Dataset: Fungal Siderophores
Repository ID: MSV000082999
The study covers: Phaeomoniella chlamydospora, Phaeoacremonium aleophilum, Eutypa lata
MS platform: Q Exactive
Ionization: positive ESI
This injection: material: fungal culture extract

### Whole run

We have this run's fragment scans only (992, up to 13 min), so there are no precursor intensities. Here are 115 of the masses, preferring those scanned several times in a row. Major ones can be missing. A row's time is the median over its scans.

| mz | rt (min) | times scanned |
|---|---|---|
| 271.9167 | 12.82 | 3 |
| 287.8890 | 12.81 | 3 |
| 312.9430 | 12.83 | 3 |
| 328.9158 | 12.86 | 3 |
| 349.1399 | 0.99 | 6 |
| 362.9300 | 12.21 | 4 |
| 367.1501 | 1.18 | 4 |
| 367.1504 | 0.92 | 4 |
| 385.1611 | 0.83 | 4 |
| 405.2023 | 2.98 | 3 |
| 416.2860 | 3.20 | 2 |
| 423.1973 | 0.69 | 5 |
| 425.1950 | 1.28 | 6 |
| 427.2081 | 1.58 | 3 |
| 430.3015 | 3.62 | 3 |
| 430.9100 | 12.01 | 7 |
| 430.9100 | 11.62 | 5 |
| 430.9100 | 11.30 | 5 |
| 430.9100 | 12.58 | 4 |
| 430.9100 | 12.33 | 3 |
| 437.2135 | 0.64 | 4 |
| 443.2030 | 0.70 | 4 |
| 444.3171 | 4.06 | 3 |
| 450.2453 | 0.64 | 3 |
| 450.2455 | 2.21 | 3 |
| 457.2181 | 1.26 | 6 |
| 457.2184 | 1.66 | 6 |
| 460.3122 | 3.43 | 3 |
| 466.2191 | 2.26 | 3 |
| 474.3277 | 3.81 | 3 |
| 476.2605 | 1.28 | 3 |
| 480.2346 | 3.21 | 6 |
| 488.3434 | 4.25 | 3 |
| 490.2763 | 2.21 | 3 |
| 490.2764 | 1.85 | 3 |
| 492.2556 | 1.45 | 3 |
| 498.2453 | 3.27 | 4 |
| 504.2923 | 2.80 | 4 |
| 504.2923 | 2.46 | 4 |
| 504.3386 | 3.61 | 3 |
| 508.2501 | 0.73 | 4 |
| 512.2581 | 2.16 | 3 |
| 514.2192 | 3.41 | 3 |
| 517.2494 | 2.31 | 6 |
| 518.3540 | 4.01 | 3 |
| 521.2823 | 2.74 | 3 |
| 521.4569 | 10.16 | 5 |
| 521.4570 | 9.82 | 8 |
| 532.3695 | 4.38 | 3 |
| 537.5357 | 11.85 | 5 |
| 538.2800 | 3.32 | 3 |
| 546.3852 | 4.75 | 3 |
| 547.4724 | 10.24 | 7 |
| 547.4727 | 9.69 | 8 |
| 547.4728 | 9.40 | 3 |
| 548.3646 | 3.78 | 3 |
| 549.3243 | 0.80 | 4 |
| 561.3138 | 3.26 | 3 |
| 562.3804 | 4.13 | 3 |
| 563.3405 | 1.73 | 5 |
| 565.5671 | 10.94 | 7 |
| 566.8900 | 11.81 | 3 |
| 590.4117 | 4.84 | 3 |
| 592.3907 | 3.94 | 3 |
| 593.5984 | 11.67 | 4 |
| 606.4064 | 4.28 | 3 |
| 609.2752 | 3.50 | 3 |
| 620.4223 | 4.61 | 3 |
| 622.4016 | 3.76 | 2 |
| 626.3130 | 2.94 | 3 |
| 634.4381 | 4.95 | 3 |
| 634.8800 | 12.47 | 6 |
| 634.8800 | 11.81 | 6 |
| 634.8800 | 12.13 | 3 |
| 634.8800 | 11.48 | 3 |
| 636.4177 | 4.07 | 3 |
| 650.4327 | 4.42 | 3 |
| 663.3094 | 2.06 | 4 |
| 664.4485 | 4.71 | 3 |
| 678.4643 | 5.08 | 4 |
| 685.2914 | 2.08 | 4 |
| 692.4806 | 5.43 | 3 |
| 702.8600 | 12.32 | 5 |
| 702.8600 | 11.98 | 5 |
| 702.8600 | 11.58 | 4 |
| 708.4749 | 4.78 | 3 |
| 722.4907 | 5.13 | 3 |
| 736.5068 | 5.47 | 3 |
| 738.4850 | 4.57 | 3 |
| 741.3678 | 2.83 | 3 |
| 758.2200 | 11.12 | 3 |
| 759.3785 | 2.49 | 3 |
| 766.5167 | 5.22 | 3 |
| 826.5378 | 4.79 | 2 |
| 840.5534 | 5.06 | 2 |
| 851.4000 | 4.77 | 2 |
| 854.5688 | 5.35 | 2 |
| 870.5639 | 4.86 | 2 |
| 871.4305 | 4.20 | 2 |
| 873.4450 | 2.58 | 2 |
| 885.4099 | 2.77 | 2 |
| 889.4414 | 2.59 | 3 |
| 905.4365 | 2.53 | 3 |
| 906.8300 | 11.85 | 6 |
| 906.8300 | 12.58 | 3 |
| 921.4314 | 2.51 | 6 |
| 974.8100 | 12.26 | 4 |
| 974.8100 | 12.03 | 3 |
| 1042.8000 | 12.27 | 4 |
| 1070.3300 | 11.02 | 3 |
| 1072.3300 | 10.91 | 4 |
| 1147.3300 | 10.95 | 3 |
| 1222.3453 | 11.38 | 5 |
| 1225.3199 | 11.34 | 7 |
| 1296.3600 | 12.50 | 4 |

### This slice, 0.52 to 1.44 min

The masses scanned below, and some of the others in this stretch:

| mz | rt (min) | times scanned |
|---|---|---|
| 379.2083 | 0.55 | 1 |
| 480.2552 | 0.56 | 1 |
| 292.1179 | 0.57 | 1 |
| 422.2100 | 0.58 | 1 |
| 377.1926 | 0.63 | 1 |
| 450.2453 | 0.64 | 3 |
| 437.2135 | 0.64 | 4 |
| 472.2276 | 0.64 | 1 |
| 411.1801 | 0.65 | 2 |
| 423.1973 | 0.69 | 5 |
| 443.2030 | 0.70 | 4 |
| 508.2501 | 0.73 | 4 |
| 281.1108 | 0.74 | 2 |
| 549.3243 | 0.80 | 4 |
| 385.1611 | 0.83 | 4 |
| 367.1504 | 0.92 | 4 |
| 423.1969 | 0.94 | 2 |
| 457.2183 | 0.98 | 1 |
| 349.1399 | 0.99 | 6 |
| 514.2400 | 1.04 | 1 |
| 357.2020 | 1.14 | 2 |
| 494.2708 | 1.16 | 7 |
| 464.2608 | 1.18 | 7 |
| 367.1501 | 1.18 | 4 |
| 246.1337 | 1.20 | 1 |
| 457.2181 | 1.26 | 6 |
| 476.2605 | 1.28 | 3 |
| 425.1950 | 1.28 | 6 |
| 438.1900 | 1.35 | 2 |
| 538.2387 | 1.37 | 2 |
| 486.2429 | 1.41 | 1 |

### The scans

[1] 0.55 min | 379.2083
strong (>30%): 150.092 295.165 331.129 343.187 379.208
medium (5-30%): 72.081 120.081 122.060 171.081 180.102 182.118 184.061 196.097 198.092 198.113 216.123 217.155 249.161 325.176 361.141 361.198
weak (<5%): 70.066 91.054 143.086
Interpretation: C16H31N2O8+; most likely C16H30N2O8 as [M+H]+. No structure assigned. (p = 0.94). Likely class: Carboxylic acids and derivatives.
Peaks:
70.066 = C4H8N+
72.081 = C4H10N+
91.054 = C7H7+
120.081 = C8H10N+
122.060 = C7H8NO+
143.086 = C11H11+
150.092 = C9H12NO+
171.081 = C12H11O+
180.102 = C10H14NO2+
182.118 = C10H16NO2+
184.061 = C8H10NO4+
196.097 = C10H14NO3+
198.092 = C13H12NO+
198.113 = C10H16NO3+
216.123 = C10H18NO4+
217.155 = C10H21N2O3+
249.161 = C14H21N2O2+
295.165 = C15H23N2O4+
325.176 = C16H25N2O5+ (loss of 3 H2O)
343.187 = C16H27N2O6+ (loss of 2 H2O)
361.198 = C16H29N2O7+ (loss of H2O)
379.208 = C16H31N2O8+ (precursor)
Possible structures for C16H30N2O8 [M+H]+ (probability):
CC(C)C(NC(=O)C(NCC(=O)C(O)C(O)C(O)CO)C(C)C)C(=O)O (in silico) 15%
CC(C)C(NC(=O)C(NCC1(O)OCC(O)C(O)C1O)C(C)C)C(=O)O (in silico) 4%
something else 81%

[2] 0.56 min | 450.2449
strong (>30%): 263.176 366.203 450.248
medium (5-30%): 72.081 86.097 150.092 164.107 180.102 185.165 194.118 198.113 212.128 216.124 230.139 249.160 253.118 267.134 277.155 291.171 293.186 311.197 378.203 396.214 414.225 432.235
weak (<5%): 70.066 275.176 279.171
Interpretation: C19H36N3O9+; most likely C19H35N3O9 as [M+H]+. No structure assigned. (p = 0.92).
Peaks:
70.066 = C4H8N+
72.081 = C4H10N+
86.097 = C5H12N+
150.092 = C9H12NO+
164.107 = C10H14NO+
180.102 = C10H14NO2+
185.165 = C10H21N2O+
194.118 = C11H16NO2+
198.113 = C10H16NO3+
212.128 = C11H18NO3+
216.124 = C10H18NO4+
230.139 = C11H20NO4+
275.176 = C16H23N2O2+
291.171 = C16H23N2O3+
293.186 = C16H25N2O3+
311.197 = C16H27N2O4+
366.203 = C18H28N3O5+
378.203 = C19H28N3O5+
396.214 = C19H30N3O6+ (loss of 3 H2O)
414.225 = C19H32N3O7+ (loss of 2 H2O)
432.235 = C19H34N3O8+ (loss of H2O)
450.248 = C19H36N3O9+ (precursor)

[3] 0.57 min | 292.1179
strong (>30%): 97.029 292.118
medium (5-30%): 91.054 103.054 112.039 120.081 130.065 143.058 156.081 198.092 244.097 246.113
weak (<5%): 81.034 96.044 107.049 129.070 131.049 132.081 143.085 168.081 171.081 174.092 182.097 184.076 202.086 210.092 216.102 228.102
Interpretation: Best ion formula, uncertain: C15H18NO5+. (p = 0.78).
Peaks:
81.034 = C5H5O+
91.054 = C7H7+
96.044 = C5H6NO+
97.029 = C5H5O2+
103.054 = C8H7+
107.049 = C7H7O+
112.039 = C5H6NO2+
120.081 = C8H10N+
129.070 = C10H9+
130.065 = C9H8N+
131.049 = C9H7O+
132.081 = C9H10N+
143.085 = C11H11+
156.081 = C11H10N+
168.081 = C12H10N+
171.081 = C12H11O+
174.092 = C11H12NO+
182.097 = C13H12N+
184.076 = C12H10NO+
198.092 = C13H12NO+ (loss of C2H6O4)
202.086 = C12H12NO2+ (loss of C3H6O3)
210.092 = C14H12NO+
216.102 = C13H14NO2+ (loss of C2H4O3)
228.102 = C14H14NO2+ (loss of CH2O2 + H2O)
244.097 = C14H14NO3+ (loss of CH4O2)
246.113 = C14H16NO3+ (loss of CH2O2)
292.118 = C15H18NO5+ (precursor)

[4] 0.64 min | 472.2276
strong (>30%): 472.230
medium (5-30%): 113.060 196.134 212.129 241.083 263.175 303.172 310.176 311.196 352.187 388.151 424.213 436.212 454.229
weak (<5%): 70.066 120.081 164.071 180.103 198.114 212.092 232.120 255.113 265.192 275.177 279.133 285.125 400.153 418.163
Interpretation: Elutes with scan 2, and together they fit one molecule, C19H35N3O9, as [M+H]+ there and [M+Na]+ here. That would make the ion C19H35N3NaO9+.
Peaks:
70.066 = C4H8N+
113.060 = C6H9O2+
120.081 = C8H10N+
164.071 = C9H10NO2+
180.103 = C10H14NO2+
196.134 = C11H18NO2+
198.114 = C10H16NO3+
212.092 = C10H14NO4+
212.129 = C11H18NO3+
232.120 = C10H18NO5+
275.177 = C16H23N2O2+
285.125 = C16H17N2O3+
303.172 = C17H23N2O3+
472.230 = C19H35N3NaO9+ (precursor)

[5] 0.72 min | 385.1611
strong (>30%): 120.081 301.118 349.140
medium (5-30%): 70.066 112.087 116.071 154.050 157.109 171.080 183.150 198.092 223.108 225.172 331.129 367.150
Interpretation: C17H25N2O8+; most likely C17H24N2O8 as [M+H]+. No structure assigned. (p = 0.99).
Peaks:
70.066 = C4H8N+
116.071 = C5H10NO2+
120.081 = C8H10N+
154.050 = C7H8NO3+
171.080 = C12H11O+
183.150 = C10H19N2O+
198.092 = C13H12NO+
223.108 = C11H15N2O3+
301.118 = C16H17N2O4+
331.129 = C17H19N2O5+ (loss of 3 H2O)
349.140 = C17H21N2O6+ (loss of 2 H2O)
367.150 = C17H23N2O7+ (loss of H2O)
Possible structures for C17H24N2O8 [M+H]+ (probability):
O=C(O)CNC(=O)C(Cc1ccccc1)NCC(=O)C(O)C(O)C(O)CO (in silico) 7%
O=C(O)CNC(=O)C(Cc1ccccc1)NCC1(O)OC(CO)C(O)C1O (in silico) 3%
something else 90%

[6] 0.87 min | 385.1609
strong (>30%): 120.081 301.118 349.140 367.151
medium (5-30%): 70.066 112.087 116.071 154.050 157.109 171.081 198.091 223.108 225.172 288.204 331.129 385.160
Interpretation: C17H25N2O8+; most likely C17H24N2O8 as [M+H]+. No structure assigned. (p = 1.00). Likely class: Carboxylic acids and derivatives.
Peaks:
70.066 = C4H8N+
116.071 = C5H10NO2+
120.081 = C8H10N+
154.050 = C7H8NO3+
171.081 = C12H11O+
198.091 = C13H12NO+
223.108 = C11H15N2O3+
301.118 = C16H17N2O4+
331.129 = C17H19N2O5+ (loss of 3 H2O)
349.140 = C17H21N2O6+ (loss of 2 H2O)
367.151 = C17H23N2O7+ (loss of H2O)
385.160 = C17H25N2O8+ (precursor)
Possible structures for C17H24N2O8 [M+H]+ (probability):
O=C(O)CNC(=O)C(Cc1ccccc1)NCC(=O)C(O)C(O)C(O)CO (in silico) 7%
O=C(O)CNC(=O)C(Cc1ccccc1)NCC1(O)OC(CO)C(O)C1O (in silico) 3%
something else 90%

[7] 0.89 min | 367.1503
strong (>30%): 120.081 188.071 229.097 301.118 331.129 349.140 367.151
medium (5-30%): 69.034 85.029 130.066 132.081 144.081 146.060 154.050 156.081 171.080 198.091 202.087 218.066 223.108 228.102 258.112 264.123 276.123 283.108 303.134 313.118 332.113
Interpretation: C17H23N2O7+; most likely C17H22N2O7 as [M+H]+. No structure assigned. (p = 0.94).
Peaks:
69.034 = C4H5O+
85.029 = C4H5O2+
120.081 = C8H10N+
130.066 = C9H8N+
132.081 = C9H10N+
144.081 = C10H10N+
146.060 = C9H8NO+
154.050 = C7H8NO3+
156.081 = C11H10N+
171.080 = C12H11O+
188.071 = C11H10NO2+
198.091 = C13H12NO+
202.087 = C12H12NO2+
218.066 = C8H12NO6+
223.108 = C11H15N2O3+
228.102 = C14H14NO2+
229.097 = C13H13N2O2+
258.112 = C15H16NO3+
264.123 = C14H18NO4+
276.123 = C15H18NO4+ (loss of C2H5NO3)
283.108 = C16H15N2O3+
301.118 = C16H17N2O4+
303.134 = C16H19N2O4+ (loss of CH2O2 + H2O)
313.118 = C17H17N2O4+ (loss of 3 H2O)
331.129 = C17H19N2O5+ (loss of 2 H2O)
332.113 = C17H18NO6+ (loss of H2O + NH3)
349.140 = C17H21N2O6+ (loss of H2O)
367.151 = C17H23N2O7+ (precursor)

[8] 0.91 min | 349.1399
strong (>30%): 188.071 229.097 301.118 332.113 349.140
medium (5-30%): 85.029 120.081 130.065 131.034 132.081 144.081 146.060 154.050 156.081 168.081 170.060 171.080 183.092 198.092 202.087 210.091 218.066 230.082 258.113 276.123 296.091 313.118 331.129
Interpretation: Elutes with scan 7, and together they fit one molecule, C17H22N2O7, as [M+H]+ there and [M+H-H2O]+ here. That would make the ion C17H21N2O6+.
Peaks:
85.029 = C4H5O2+
120.081 = C8H10N+
130.065 = C9H8N+
131.034 = C5H7O4+
132.081 = C9H10N+
144.081 = C10H10N+
146.060 = C9H8NO+
154.050 = C7H8NO3+
156.081 = C11H10N+
168.081 = C12H10N+
170.060 = C11H8NO+
171.080 = C12H11O+
183.092 = C12H11N2+
188.071 = C11H10NO2+
198.092 = C13H12NO+
202.087 = C12H12NO2+
210.091 = C14H12NO+
218.066 = C8H12NO6+
229.097 = C13H13N2O2+
230.082 = C13H12NO3+
258.113 = C15H16NO3+ (loss of C2H5NO3)
276.123 = C15H18NO4+ (loss of C2H3NO2)
296.091 = C17H14NO4+ (loss of 2 H2O + NH3)
301.118 = C16H17N2O4+ (loss of CH4O2)
313.118 = C17H17N2O4+ (loss of 2 H2O)
331.129 = C17H19N2O5+ (loss of H2O)
332.113 = C17H18NO6+ (loss of NH3)
349.140 = C17H21N2O6+ (precursor)

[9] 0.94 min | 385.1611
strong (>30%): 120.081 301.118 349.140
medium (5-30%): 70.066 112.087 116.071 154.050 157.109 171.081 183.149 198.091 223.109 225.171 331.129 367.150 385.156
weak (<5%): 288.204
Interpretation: C17H25N2O8+; most likely C17H24N2O8 as [M+H]+. No structure assigned. (p = 1.00).
Peaks:
70.066 = C4H8N+
116.071 = C5H10NO2+
120.081 = C8H10N+
154.050 = C7H8NO3+
171.081 = C12H11O+
183.149 = C10H19N2O+
198.091 = C13H12NO+
223.109 = C11H15N2O3+
301.118 = C16H17N2O4+
331.129 = C17H19N2O5+ (loss of 3 H2O)
349.140 = C17H21N2O6+ (loss of 2 H2O)
367.150 = C17H23N2O7+ (loss of H2O)
Possible structures for C17H24N2O8 [M+H]+ (probability):
O=C(O)CNC(=O)C(Cc1ccccc1)NCC(=O)C(O)C(O)C(O)CO (in silico) 7%
O=C(O)CNC(=O)C(Cc1ccccc1)NCC1(O)OC(CO)C(O)C1O (in silico) 3%
something else 90%

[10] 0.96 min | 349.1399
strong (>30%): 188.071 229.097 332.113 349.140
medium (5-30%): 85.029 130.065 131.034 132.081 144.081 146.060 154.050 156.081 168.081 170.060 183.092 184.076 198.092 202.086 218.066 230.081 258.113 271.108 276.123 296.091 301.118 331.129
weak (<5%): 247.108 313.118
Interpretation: Appears at about the same time as scan 7, and together they fit one molecule, C17H22N2O7, as [M+H]+ there and [M+H-H2O]+ here. The ion is then C17H21N2O6+.
Peaks:
85.029 = C4H5O2+
130.065 = C9H8N+
132.081 = C9H10N+
144.081 = C10H10N+
146.060 = C9H8NO+
154.050 = C7H8NO3+
156.081 = C11H10N+
168.081 = C12H10N+
170.060 = C11H8NO+
183.092 = C12H11N2+
184.076 = C12H10NO+
188.071 = C11H10NO2+
198.092 = C13H12NO+
202.086 = C12H12NO2+
218.066 = C8H12NO6+
229.097 = C13H13N2O2+
230.081 = C13H12NO3+
258.113 = C15H16NO3+ (loss of C2H5NO3)
276.123 = C15H18NO4+ (loss of C2H3NO2)
296.091 = C17H14NO4+ (loss of 2 H2O + NH3)
332.113 = C17H18NO6+ (loss of NH3)
349.140 = C17H21N2O6+ (precursor)

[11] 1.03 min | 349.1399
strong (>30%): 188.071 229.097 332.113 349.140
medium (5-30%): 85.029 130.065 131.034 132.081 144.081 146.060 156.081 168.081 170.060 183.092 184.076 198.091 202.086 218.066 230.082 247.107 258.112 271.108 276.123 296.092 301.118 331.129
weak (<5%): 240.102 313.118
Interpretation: Comes out with scan 7, and the two masses fit one molecule, C17H22N2O7, as [M+H]+ there and [M+H-H2O]+ here. The ion is then C17H21N2O6+.
Peaks:
85.029 = C4H5O2+
130.065 = C9H8N+
132.081 = C9H10N+
144.081 = C10H10N+
146.060 = C9H8NO+
156.081 = C11H10N+
168.081 = C12H10N+
170.060 = C11H8NO+
183.092 = C12H11N2+
184.076 = C12H10NO+
188.071 = C11H10NO2+
198.091 = C13H12NO+
202.086 = C12H12NO2+
218.066 = C8H12NO6+
229.097 = C13H13N2O2+
230.082 = C13H12NO3+
240.102 = C15H14NO2+
258.112 = C15H16NO3+ (loss of C2H5NO3)
276.123 = C15H18NO4+ (loss of C2H3NO2)
296.092 = C17H14NO4+ (loss of 2 H2O + NH3)
332.113 = C17H18NO6+ (loss of NH3)
349.140 = C17H21N2O6+ (precursor)

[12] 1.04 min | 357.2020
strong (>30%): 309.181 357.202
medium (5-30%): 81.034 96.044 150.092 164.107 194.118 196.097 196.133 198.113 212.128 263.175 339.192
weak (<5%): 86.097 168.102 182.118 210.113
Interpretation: Best ion formula, uncertain: C17H29N2O6+. (p = 0.53).
Peaks:
81.034 = C5H5O+
86.097 = C5H12N+
96.044 = C5H6NO+
150.092 = C9H12NO+
164.107 = C10H14NO+
168.102 = C9H14NO2+
182.118 = C10H16NO2+
194.118 = C11H16NO2+
196.097 = C10H14NO3+
196.133 = C11H18NO2+
198.113 = C10H16NO3+
210.113 = C11H16NO3+
212.128 = C11H18NO3+
263.175 = C15H23N2O2+ (loss of C2H6O4)
309.181 = C16H25N2O4+ (loss of CH4O2)
339.192 = C17H27N2O5+ (loss of H2O)
357.202 = C17H29N2O6+ (precursor)

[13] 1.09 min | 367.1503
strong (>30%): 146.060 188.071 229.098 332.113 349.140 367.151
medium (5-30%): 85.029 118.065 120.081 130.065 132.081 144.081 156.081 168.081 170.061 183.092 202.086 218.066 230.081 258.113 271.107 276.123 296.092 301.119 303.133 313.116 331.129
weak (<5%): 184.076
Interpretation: Formula C17H22N2O7, ion [M+H]+. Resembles 1-beta-D-Glucopyranosyl-L-tryptophan (c1ccc2c(CC(N)C(=O)O)cn(C3OC(CO)C(O)C(O)C3O)c2c1) but not peak for peak; possibly an isomer.
Peaks:
85.029 = C4H5O2+
118.065 = C8H8N+
130.065 = C9H8N+
132.081 = C9H10N+
144.081 = C10H10N+
146.060 = C9H8NO+
156.081 = C11H10N+
168.081 = C12H10N+
170.061 = C11H8NO+
183.092 = C12H11N2+
184.076 = C12H10NO+
188.071 = C11H10NO2+
202.086 = C12H12NO2+
218.066 = C8H12NO6+
229.098 = C13H13N2O2+
230.081 = C13H12NO3+
258.113 = C15H16NO3+
276.123 = C15H18NO4+ (loss of C2H5NO3)
303.133 = C16H19N2O4+ (loss of CH2O2 + H2O)
332.113 = C17H18NO6+ (loss of H2O + NH3)
367.151 = C17H23N2O7+ (precursor)

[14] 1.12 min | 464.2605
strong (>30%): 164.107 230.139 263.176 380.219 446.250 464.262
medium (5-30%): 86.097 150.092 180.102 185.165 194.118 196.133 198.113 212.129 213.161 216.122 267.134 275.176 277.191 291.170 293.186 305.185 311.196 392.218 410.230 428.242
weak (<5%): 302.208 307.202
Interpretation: C20H38N3O9+; most likely C20H37N3O9 as [M+H]+. No structure assigned. (p = 0.95). Likely class: Carboxylic acids and derivatives.
Peaks:
86.097 = C5H12N+
150.092 = C9H12NO+
164.107 = C10H14NO+
180.102 = C10H14NO2+
185.165 = C10H21N2O+
194.118 = C11H16NO2+
196.133 = C11H18NO2+
198.113 = C10H16NO3+
212.129 = C11H18NO3+
213.161 = C11H21N2O2+
216.122 = C10H18NO4+
230.139 = C11H20NO4+
302.208 = C14H28N3O4+
305.185 = C17H25N2O3+
307.202 = C17H27N2O3+
311.196 = C16H27N2O4+
380.219 = C19H30N3O5+
392.218 = C20H30N3O5+
410.230 = C20H32N3O6+ (loss of 3 H2O)
428.242 = C20H34N3O7+ (loss of 2 H2O)
446.250 = C20H36N3O8+ (loss of H2O)
464.262 = C20H38N3O9+ (precursor)
Possible structures for C20H37N3O9 [M+H]+ (probability):
CC(C)CC(NCC(=O)C(O)C(O)C(O)CO)C(=O)NC(CC(C)C)C(=O)NCC(=O)O (in silico) 11%
something else 89%

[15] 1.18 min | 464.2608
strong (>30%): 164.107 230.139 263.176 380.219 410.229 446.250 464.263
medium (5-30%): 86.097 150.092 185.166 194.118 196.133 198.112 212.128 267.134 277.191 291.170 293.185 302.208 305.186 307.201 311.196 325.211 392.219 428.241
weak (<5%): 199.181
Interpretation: C20H38N3O9+; most likely C20H37N3O9 as [M+H]+. No structure assigned. (p = 0.97).
Peaks:
86.097 = C5H12N+
150.092 = C9H12NO+
164.107 = C10H14NO+
185.166 = C10H21N2O+
194.118 = C11H16NO2+
196.133 = C11H18NO2+
198.112 = C10H16NO3+
199.181 = C11H23N2O+
212.128 = C11H18NO3+
230.139 = C11H20NO4+
302.208 = C14H28N3O4+
305.186 = C17H25N2O3+
307.201 = C17H27N2O3+
311.196 = C16H27N2O4+
325.211 = C17H29N2O4+
380.219 = C19H30N3O5+
392.219 = C20H30N3O5+
410.229 = C20H32N3O6+ (loss of 3 H2O)
428.241 = C20H34N3O7+ (loss of 2 H2O)
446.250 = C20H36N3O8+ (loss of H2O)
464.263 = C20H38N3O9+ (precursor)
Possible structures for C20H37N3O9 [M+H]+ (probability):
CC(C)CC(NCC(=O)C(O)C(O)C(O)CO)C(=O)NC(CC(C)C)C(=O)NCC(=O)O (in silico) 11%
something else 89%

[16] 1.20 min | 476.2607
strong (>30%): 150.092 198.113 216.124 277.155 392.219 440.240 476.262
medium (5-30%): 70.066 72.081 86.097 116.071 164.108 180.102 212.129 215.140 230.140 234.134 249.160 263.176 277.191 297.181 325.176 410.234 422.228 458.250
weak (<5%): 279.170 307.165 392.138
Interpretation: C21H38N3O9+; most likely C21H37N3O9 as [M+H]+. No structure assigned. (p = 0.99).
Peaks:
70.066 = C4H8N+
72.081 = C4H10N+
86.097 = C5H12N+
116.071 = C5H10NO2+
150.092 = C9H12NO+
164.108 = C10H14NO+
180.102 = C10H14NO2+
198.113 = C10H16NO3+
212.129 = C11H18NO3+
215.140 = C10H19N2O3+
216.124 = C10H18NO4+
230.140 = C11H20NO4+
234.134 = C10H20NO5+
249.160 = C14H21N2O2+
263.176 = C15H23N2O2+
277.191 = C16H25N2O2+
279.170 = C15H23N2O3+
297.181 = C15H25N2O4+
325.176 = C16H25N2O5+
392.219 = C20H30N3O5+
422.228 = C21H32N3O6+ (loss of 3 H2O)
440.240 = C21H34N3O7+ (loss of 2 H2O)
458.250 = C21H36N3O8+ (loss of H2O)
476.262 = C21H38N3O9+ (precursor)

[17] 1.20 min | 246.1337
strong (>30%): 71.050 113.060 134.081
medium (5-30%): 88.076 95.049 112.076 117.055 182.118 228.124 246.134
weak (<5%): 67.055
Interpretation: C11H20NO5+; most likely C11H19NO5 as [M+H]+. No structure assigned. (p = 0.97).
Peaks:
67.055 = C5H7+
71.050 = C4H7O+
88.076 = C4H10NO+
95.049 = C6H7O+
112.076 = C6H10NO+
113.060 = C6H9O2+
117.055 = C5H9O3+
134.081 = C5H12NO3+
182.118 = C10H16NO2+ (loss of CH2O2 + H2O)
228.124 = C11H18NO4+ (loss of H2O)
246.134 = C11H20NO5+ (precursor)
Possible structures for C11H19NO5 [M+H]+ (probability):
CC(=CC(=O)NCCCC(O)C(=O)O)CCO (in silico) 16%
something else 84%

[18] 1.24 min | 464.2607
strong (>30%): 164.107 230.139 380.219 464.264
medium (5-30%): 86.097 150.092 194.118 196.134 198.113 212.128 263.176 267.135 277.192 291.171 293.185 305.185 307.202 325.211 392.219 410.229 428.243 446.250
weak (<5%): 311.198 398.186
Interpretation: C20H38N3O9+; most likely C20H37N3O9 as [M+H]+. No structure assigned. (p = 0.97). Likely class: Carboxylic acids and derivatives.
Peaks:
86.097 = C5H12N+
150.092 = C9H12NO+
164.107 = C10H14NO+
194.118 = C11H16NO2+
196.134 = C11H18NO2+
198.113 = C10H16NO3+
212.128 = C11H18NO3+
230.139 = C11H20NO4+
305.185 = C17H25N2O3+
307.202 = C17H27N2O3+
311.198 = C16H27N2O4+
325.211 = C17H29N2O4+
380.219 = C19H30N3O5+
392.219 = C20H30N3O5+
410.229 = C20H32N3O6+ (loss of 3 H2O)
428.243 = C20H34N3O7+ (loss of 2 H2O)
446.250 = C20H36N3O8+ (loss of H2O)
464.264 = C20H38N3O9+ (precursor)
Possible structures for C20H37N3O9 [M+H]+ (probability):
CC(C)CC(NCC(=O)C(O)C(O)C(O)CO)C(=O)NC(CC(C)C)C(=O)NCC(=O)O (in silico) 11%
something else 89%

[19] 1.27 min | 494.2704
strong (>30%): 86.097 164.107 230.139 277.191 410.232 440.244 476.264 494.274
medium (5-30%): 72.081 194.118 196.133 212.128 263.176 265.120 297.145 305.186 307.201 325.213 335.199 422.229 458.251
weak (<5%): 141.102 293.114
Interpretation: The ion is C21H40N3O10+. Another ion of the same compound would help confirm this. (p = 0.94).
Peaks:
72.081 = C4H10N+
86.097 = C5H12N+
141.102 = C7H13N2O+
164.107 = C10H14NO+
194.118 = C11H16NO2+
196.133 = C11H18NO2+
212.128 = C11H18NO3+
230.139 = C11H20NO4+
263.176 = C15H23N2O2+
265.120 = C13H17N2O4+
325.213 = C17H29N2O4+
335.199 = C18H27N2O4+
410.232 = C20H32N3O6+
422.229 = C21H32N3O6+
440.244 = C21H34N3O7+ (loss of 3 H2O)
458.251 = C21H36N3O8+ (loss of 2 H2O)
476.264 = C21H38N3O9+ (loss of H2O)
494.274 = C21H40N3O10+ (precursor)

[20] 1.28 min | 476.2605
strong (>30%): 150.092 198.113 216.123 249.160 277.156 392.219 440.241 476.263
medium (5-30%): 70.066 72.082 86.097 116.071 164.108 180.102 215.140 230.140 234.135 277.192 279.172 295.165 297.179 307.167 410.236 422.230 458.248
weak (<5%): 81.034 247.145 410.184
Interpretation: C21H38N3O9+; most likely C21H37N3O9 as [M+H]+. No structure assigned. (p = 0.99). Likely class: Carboxylic acids and derivatives.
Peaks:
70.066 = C4H8N+
72.082 = C4H10N+
81.034 = C5H5O+
86.097 = C5H12N+
116.071 = C5H10NO2+
150.092 = C9H12NO+
164.108 = C10H14NO+
180.102 = C10H14NO2+
198.113 = C10H16NO3+
215.140 = C10H19N2O3+
216.123 = C10H18NO4+
230.140 = C11H20NO4+
234.135 = C10H20NO5+
247.145 = C14H19N2O2+
249.160 = C14H21N2O2+
277.192 = C16H25N2O2+
279.172 = C15H23N2O3+
295.165 = C15H23N2O4+
297.179 = C15H25N2O4+
392.219 = C20H30N3O5+
410.236 = C18H36NO9+ (loss of C3H2N2)
422.230 = C21H32N3O6+ (loss of 3 H2O)
440.241 = C21H34N3O7+ (loss of 2 H2O)
458.248 = C21H36N3O8+ (loss of H2O)
476.263 = C21H38N3O9+ (precursor)

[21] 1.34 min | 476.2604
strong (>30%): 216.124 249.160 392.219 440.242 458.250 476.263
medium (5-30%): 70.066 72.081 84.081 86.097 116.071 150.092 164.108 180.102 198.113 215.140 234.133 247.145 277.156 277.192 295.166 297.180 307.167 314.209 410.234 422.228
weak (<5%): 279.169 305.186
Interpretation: C21H38N3O9+; most likely C21H37N3O9 as [M+H]+. No structure assigned. (p = 0.99).
Peaks:
70.066 = C4H8N+
72.081 = C4H10N+
84.081 = C5H10N+
86.097 = C5H12N+
116.071 = C5H10NO2+
150.092 = C9H12NO+
164.108 = C10H14NO+
180.102 = C10H14NO2+
198.113 = C10H16NO3+
215.140 = C10H19N2O3+
216.124 = C10H18NO4+
234.133 = C10H20NO5+
247.145 = C14H19N2O2+
249.160 = C14H21N2O2+
277.192 = C16H25N2O2+
279.169 = C15H23N2O3+
295.166 = C15H23N2O4+
297.180 = C15H25N2O4+
314.209 = C15H28N3O4+
392.219 = C20H30N3O5+
422.228 = C21H32N3O6+ (loss of 3 H2O)
440.242 = C21H34N3O7+ (loss of 2 H2O)
458.250 = C21H36N3O8+ (loss of H2O)
476.263 = C21H38N3O9+ (precursor)

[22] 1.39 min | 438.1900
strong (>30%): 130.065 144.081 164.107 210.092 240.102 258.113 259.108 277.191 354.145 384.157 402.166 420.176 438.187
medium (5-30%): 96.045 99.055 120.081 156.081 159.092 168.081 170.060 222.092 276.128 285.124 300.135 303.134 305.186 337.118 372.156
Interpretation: C20H28N3O8+; most likely C20H27N3O8 as [M+H]+. No structure assigned. (p = 0.96).
Peaks:
96.045 = C5H6NO+
99.055 = C4H7N2O+
120.081 = C8H10N+
130.065 = C9H8N+
144.081 = C10H10N+
156.081 = C11H10N+
159.092 = C10H11N2+
164.107 = C10H14NO+
168.081 = C12H10N+
170.060 = C11H8NO+
210.092 = C14H12NO+
222.092 = C15H12NO+
240.102 = C15H14NO2+
258.113 = C15H16NO3+
259.108 = C14H15N2O3+
277.191 = C16H25N2O2+
285.124 = C16H17N2O3+
300.135 = C16H18N3O3+
303.134 = C16H19N2O4+
305.186 = C17H25N2O3+
337.118 = C19H17N2O4+
354.145 = C19H20N3O4+
372.156 = C19H22N3O5+
384.157 = C20H22N3O5+ (loss of 3 H2O)
402.166 = C20H24N3O6+ (loss of 2 H2O)
420.176 = C20H26N3O7+ (loss of H2O)
438.187 = C20H28N3O8+ (precursor)

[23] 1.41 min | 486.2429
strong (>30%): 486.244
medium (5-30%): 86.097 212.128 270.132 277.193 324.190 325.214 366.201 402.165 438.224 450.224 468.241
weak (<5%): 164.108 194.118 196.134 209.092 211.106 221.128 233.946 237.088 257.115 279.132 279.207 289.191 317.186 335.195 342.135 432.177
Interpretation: C20H37N3NaO9+; most likely C20H37N3O9 as [M+Na]+. No structure assigned. Another ion of the same compound would help confirm this. (p = 0.91).
Peaks:
86.097 = C5H12N+
164.108 = C10H14NO+
194.118 = C11H16NO2+
196.134 = C11H18NO2+
211.106 = C8H16N2NaO3+
212.128 = C11H18NO3+
279.132 = C12H20N2NaO4+
324.190 = C14H27N3NaO4+
325.214 = C17H29N2O4+
438.224 = C19H33N3NaO7+ (loss of CH4O2)
486.244 = C20H37N3NaO9+ (precursor)

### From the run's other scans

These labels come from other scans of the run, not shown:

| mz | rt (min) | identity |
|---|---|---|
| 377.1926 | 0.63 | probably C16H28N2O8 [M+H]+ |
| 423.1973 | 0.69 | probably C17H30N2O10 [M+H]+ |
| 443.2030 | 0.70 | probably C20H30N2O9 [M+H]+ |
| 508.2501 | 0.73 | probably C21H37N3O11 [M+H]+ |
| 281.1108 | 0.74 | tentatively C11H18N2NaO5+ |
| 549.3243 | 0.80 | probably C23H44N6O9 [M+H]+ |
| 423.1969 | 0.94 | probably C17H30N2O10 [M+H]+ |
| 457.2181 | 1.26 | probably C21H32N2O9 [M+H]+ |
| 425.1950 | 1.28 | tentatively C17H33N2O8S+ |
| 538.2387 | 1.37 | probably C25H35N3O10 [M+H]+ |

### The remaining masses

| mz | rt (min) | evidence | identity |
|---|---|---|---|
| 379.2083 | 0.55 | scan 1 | probably C16H30N2O8 [M+H]+ |
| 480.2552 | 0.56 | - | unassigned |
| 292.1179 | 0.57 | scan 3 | tentatively C15H18NO5+ |
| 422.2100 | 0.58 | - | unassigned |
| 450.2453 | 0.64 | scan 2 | probably C19H35N3O9 [M+H]+ |
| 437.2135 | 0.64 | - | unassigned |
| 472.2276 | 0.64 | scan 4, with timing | probably [M+Na]+ of the molecule that gives 450.2453 (C19H35N3O9) |
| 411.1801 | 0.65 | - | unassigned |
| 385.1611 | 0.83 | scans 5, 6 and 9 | probably C17H24N2O8 [M+H]+ |
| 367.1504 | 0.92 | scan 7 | probably C17H22N2O7 [M+H]+ |
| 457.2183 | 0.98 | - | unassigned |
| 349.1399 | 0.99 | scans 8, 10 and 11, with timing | probably [M+H-H2O]+ of the molecule that gives 367.1504 (C17H22N2O7) |
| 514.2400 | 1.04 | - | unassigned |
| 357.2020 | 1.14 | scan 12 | tentatively C17H29N2O6+ |
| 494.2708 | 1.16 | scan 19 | probably C21H40N3O10+ |
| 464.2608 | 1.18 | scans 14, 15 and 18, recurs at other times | probably C20H37N3O9 [M+H]+ (perhaps background, or a peak's tail) |
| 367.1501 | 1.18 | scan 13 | tentatively 1-beta-D-Glucopyranosyl-L-tryptophan or an isomer, C17H22N2O7 [M+H]+ |
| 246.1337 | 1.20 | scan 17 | probably C11H19NO5 [M+H]+ |
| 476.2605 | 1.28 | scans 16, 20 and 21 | probably C21H37N3O9 [M+H]+ |
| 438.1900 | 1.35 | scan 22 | probably C20H27N3O8 [M+H]+ |
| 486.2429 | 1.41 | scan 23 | probably C20H37N3O9 [M+Na]+ |

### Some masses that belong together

- At 0.64 min, 2 masses probably come from one molecule, C19H35N3O9: 450.2453 [M+H]+ and 472.2276 [M+Na]+.
- At 0.92 min, 2 masses probably come from one molecule, C17H22N2O7: 367.1504 [M+H]+ and 349.1399 [M+H-H2O]+.